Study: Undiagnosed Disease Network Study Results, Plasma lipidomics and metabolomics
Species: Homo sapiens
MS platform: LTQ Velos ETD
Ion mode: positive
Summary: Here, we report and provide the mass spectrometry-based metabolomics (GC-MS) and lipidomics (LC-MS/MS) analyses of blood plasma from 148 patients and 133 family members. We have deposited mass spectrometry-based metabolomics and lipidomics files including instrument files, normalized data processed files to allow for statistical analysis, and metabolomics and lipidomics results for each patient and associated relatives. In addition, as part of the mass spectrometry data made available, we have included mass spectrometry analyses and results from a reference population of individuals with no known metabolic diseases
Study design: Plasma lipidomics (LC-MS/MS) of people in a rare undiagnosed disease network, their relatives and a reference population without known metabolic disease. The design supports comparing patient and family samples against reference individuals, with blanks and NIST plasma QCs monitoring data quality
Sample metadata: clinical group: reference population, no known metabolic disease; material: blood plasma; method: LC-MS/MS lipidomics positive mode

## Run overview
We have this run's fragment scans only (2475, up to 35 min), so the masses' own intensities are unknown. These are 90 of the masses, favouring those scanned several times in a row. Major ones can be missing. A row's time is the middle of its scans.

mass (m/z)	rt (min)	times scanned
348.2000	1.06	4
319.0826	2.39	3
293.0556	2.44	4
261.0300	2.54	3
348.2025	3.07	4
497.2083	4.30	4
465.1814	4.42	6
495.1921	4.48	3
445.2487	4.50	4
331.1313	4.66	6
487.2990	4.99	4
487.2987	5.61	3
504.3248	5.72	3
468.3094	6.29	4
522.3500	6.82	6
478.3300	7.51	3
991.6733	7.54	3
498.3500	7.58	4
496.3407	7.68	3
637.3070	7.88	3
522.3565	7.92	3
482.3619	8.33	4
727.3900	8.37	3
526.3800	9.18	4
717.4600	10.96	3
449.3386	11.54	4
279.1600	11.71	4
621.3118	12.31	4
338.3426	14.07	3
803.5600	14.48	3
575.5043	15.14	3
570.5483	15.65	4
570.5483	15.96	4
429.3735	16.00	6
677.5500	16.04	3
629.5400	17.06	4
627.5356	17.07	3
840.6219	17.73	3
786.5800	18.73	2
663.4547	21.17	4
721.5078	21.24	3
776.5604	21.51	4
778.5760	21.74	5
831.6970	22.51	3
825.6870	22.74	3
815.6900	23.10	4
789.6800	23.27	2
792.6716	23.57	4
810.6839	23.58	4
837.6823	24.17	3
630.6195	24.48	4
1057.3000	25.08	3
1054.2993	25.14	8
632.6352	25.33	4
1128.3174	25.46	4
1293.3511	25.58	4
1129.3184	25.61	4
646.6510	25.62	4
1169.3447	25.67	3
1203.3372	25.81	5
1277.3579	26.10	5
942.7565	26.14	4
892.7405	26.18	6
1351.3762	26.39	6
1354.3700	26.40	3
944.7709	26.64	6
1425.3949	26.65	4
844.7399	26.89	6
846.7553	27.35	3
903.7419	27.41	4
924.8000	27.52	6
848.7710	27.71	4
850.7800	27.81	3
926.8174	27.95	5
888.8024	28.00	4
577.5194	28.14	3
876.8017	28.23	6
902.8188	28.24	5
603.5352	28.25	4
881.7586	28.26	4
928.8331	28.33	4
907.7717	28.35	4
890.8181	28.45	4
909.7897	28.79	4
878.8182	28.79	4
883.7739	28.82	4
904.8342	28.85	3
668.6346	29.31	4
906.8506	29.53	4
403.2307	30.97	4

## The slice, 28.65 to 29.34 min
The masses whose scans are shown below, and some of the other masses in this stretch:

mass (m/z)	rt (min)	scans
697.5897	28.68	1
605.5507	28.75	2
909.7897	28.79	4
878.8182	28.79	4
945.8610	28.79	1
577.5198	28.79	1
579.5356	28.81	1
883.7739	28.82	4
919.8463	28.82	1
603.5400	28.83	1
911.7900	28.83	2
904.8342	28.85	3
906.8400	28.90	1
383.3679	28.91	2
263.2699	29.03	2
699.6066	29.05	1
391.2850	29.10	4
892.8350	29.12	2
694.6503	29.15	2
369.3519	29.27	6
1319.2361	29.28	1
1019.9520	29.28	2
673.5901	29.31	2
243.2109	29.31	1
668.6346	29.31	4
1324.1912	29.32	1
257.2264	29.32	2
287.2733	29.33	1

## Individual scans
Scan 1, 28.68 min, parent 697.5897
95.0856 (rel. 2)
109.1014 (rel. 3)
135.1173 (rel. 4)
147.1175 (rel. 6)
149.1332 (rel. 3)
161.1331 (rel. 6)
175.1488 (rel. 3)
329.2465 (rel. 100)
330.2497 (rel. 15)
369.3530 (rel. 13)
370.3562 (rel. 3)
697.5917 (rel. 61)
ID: C47H78NaO2+; most likely C47H78O2 as [M+Na]+. No structure assigned. Confidence 0.94.
Annotated peaks: 147.1175 C11H15+; 161.1331 C12H17+; 329.2465 C20H34NaO2+; 369.3530 C27H45+; 697.5917 C47H78NaO2+ precursor

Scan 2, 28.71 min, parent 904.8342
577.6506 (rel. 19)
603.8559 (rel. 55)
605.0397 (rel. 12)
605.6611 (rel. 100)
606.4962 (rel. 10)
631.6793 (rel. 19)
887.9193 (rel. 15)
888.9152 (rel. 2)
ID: C57H110NO6+; most likely C57H106O6 as [M+NH4]+. No structure assigned. Confidence 0.81.
Annotated peaks: 605.6611 C42H85O+; 631.6793 C44H87O+

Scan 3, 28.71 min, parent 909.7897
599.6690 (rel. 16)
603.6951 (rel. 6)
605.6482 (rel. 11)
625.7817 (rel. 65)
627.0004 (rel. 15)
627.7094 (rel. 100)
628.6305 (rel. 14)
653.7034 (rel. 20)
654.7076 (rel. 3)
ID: Elutes with scan 2, and together they fit one molecule, C57H106O6, as [M+NH4]+ there and [M+Na]+ here. So this ion is probably C57H106NaO6+.

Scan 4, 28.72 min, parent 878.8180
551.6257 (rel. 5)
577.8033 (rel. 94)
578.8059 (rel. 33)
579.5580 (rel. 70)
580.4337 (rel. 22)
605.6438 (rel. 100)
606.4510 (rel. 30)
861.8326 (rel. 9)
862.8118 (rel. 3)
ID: Tentative composition C55H108NO6+.

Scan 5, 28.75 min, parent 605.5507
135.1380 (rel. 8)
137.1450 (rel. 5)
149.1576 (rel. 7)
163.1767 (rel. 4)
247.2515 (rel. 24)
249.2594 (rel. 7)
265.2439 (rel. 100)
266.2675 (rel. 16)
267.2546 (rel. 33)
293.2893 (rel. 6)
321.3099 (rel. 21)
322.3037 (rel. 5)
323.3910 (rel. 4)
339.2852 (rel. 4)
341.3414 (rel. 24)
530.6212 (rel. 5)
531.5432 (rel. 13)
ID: Tentative composition C39H73O4+. This scan alone may not settle the call.

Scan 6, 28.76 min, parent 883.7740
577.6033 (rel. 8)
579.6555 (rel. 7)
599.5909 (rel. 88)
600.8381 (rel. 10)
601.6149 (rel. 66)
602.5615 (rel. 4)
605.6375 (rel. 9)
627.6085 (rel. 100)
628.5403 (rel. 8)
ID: Ion formula C55H104NaO6+; adduct and structure open. This scan alone may not settle the call.

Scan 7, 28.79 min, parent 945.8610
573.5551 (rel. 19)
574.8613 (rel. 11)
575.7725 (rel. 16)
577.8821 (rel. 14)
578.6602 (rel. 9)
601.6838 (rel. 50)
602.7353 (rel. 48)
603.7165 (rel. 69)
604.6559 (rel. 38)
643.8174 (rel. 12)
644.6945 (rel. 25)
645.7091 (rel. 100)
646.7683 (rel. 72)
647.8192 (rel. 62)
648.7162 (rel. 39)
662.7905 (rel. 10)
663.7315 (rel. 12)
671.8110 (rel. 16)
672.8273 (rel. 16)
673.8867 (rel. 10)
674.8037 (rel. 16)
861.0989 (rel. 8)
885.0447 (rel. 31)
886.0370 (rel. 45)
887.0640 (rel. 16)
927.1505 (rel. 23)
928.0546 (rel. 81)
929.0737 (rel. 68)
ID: Tentative composition C59H113N2O6+. This ion alone may not settle the call.

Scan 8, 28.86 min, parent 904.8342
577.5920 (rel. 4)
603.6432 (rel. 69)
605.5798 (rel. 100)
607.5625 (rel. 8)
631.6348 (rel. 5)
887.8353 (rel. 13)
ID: Tentative composition C57H110NO6+.

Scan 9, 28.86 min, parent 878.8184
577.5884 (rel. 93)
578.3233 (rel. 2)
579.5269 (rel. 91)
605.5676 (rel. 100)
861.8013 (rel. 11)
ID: Tentative composition C55H108NO6+. This scan alone may not settle the call.

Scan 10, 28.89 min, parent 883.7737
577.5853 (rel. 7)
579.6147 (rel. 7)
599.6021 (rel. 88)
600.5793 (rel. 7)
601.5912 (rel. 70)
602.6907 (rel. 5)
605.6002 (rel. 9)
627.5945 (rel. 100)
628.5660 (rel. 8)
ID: C55H104NaO6+; most likely C55H104O6 as [M+Na]+. No structure assigned. Confidence 0.92. Class: Glycerolipids. This scan alone may not settle the call.
Annotated peaks: 627.5945 C39H79O5+

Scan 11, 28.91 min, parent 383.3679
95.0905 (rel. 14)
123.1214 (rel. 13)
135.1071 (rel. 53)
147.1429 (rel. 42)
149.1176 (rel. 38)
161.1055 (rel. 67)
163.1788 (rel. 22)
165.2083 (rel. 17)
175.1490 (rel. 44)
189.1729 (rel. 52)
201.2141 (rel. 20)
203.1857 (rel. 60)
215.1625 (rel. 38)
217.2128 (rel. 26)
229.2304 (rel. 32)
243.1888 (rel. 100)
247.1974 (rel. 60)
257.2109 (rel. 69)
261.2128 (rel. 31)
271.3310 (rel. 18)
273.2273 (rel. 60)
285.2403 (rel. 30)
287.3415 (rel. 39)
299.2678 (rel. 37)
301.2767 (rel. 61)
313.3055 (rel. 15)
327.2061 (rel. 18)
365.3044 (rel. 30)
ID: Ion formula C28H47+; adduct and structure open. This scan alone may not settle the call. Much of the strong signal is not assigned to this ion.

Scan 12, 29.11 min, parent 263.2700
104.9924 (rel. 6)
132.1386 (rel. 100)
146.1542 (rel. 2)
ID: Tentative composition C14H35N2O2+. Confidence 0.74.
Annotated peaks: 132.1386 C7H18NO+

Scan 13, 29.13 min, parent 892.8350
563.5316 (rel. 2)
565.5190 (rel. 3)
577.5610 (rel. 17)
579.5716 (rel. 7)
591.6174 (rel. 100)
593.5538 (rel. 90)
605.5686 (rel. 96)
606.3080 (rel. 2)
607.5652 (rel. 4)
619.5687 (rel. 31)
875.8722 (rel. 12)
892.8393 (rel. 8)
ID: Tentative composition C56H110NO6+.

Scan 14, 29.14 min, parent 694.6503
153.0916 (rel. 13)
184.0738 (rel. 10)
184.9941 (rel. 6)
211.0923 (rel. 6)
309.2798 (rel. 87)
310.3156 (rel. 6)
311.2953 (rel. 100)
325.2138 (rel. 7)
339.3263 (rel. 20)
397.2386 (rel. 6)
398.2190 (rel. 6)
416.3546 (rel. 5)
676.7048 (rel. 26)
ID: Tentative composition C47H84NO2+. Confidence 0.62.
Annotated peaks: 153.0916 C9H13O2+; 309.2798 C20H37O2+; 311.2953 C20H39O2+; 339.3263 C22H43O2+; 416.3546 C27H46NO2+

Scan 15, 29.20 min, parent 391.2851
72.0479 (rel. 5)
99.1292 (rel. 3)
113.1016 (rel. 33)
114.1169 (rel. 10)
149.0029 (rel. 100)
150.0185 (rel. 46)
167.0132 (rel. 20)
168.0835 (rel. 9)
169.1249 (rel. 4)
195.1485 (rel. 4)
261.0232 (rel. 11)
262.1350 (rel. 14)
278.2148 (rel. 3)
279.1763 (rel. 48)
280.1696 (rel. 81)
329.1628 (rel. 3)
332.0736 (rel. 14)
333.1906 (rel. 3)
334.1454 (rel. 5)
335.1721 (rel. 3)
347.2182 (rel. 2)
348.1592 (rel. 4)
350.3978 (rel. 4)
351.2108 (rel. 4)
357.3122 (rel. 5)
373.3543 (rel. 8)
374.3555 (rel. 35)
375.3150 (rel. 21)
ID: Tentative composition C24H39O4+. This scan alone may not settle the call. Much of the strong signal is not assigned to this ion.

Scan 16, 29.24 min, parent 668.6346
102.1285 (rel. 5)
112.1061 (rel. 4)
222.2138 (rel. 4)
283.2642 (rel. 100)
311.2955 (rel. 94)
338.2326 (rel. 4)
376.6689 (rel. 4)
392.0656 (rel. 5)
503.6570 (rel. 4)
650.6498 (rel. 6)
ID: [M+NH4]+ of CE 18:1, C45H78O2. This scan alone may not settle the call. Confidence 0.93.
Annotated peaks: 283.2642 C18H35O2+; 311.2955 C20H39O2+

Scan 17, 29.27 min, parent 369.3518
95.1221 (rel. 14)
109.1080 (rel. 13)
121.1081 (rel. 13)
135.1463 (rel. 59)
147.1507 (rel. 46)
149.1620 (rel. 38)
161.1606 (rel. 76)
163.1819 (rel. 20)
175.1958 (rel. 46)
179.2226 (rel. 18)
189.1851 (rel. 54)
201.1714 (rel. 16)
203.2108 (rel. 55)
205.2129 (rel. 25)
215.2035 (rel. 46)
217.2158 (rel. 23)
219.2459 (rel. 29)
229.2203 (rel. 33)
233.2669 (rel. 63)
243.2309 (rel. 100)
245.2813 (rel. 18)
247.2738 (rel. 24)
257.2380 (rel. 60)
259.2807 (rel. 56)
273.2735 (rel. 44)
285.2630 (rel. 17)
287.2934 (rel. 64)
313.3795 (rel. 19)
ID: Ion formula C27H45+; adduct and structure open. This scan alone may not settle the call. Much of the strong signal is not assigned to this ion.

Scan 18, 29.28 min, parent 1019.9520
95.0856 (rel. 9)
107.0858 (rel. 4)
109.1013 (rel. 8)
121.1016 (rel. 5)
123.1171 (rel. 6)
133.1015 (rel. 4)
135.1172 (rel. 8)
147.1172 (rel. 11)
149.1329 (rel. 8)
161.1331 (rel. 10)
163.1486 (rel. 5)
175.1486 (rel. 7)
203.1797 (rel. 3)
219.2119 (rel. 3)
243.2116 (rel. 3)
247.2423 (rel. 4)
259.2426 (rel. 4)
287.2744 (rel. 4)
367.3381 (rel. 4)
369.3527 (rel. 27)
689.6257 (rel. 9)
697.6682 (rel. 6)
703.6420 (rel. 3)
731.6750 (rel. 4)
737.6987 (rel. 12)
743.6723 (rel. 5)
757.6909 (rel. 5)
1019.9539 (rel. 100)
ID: C72H123O2+; most likely C72H122O2 as [M+H]+. No structure assigned. This scan alone may not settle the call. Confidence 0.71.
Annotated peaks: 95.0856 C7H11+; 107.0858 C8H11+; 109.1013 C8H13+; 121.1016 C9H13+; 123.1171 C9H15+; 133.1015 C10H13+; 135.1172 C10H15+; 147.1172 C11H15+; 149.1329 C11H17+; 161.1331 C12H17+; 163.1486 C12H19+; 175.1486 C13H19+; 203.1797 C15H23+; 219.2119 C16H27+; 243.2116 C18H27+; 247.2423 C18H31+; 259.2426 C19H31+; 287.2744 C21H35+; 367.3381 C27H43+; 369.3527 C27H45+; 689.6257 C48H81O2+; 697.6682 C51H85+; 703.6420 C49H83O2+; 731.6750 C51H87O2+; 737.6987 C54H89+; 743.6723 C52H87O2+; 757.6909 C53H89O2+; 1019.9539 C72H123O2+ precursor
Chance of each structure for C72H122O2 [M+H]+: CC(C)CCCC(C)C1CCC2C3CC=C4CC(CCCCCCCCC=CCCCCCCCC(=O)OC5CCC6(C)C(=CCC7C6CCC6(C)C(C(C)CCCC(C)C)CCC76)C5)CCC4(C)C3CCC12C: 25%; something else: 75%

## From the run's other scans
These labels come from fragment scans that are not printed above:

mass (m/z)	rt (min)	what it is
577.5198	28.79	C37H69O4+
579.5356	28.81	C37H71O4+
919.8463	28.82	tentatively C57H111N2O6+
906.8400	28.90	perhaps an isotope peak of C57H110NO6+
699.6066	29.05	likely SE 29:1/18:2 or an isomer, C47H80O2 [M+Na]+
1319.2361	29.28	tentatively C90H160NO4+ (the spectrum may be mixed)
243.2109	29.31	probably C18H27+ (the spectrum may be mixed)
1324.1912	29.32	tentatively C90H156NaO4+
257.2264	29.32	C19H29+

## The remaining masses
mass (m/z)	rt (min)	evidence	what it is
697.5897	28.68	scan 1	probably C47H78O2 [M+Na]+
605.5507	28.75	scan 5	tentatively C39H73O4+
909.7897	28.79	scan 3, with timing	probably [M+Na]+ of the molecule that gives 904.8342 (C57H106O6)
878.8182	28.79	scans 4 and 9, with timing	probably [M+NH4]+ of the molecule that gives 883.7739 (C55H104O6)
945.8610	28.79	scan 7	tentatively C59H113N2O6+
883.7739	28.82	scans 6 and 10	probably C55H104O6 [M+Na]+
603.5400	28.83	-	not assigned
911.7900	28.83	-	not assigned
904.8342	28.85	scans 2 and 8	probably C57H106O6 [M+NH4]+
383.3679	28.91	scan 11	probably C28H47+ (the spectrum may be mixed)
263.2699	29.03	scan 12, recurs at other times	tentatively C14H35N2O2+ (perhaps background, or a peak's tail)
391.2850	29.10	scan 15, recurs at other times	tentatively C24H39O4+ (the spectrum may be mixed) (perhaps background, or a peak's tail)
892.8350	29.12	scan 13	tentatively C56H110NO6+
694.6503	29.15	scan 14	tentatively C47H84NO2+
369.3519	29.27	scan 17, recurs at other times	probably C27H45+ (the spectrum may be mixed) (perhaps background, or a peak's tail)
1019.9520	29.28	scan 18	probably C72H122O2 [M+H]+
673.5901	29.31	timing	probably [M+Na]+ of the molecule that gives 668.6346 (likely CE 18:1)
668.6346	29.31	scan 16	likely CE 18:1, C45H78O2 [M+NH4]+
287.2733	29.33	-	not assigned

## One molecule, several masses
- At 28.82 min, 2 masses probably come from one molecule, C55H104O6: 883.7739 [M+Na]+ and 878.8182 [M+NH4]+.
- At 28.85 min, 2 masses probably come from one molecule, C57H106O6: 904.8342 [M+NH4]+ and 909.7897 [M+Na]+.
- At 29.31 min, 2 masses probably come from one molecule, likely CE 18:1 (C45H78O2): 668.6346 [M+NH4]+ and 673.5901 [M+Na]+.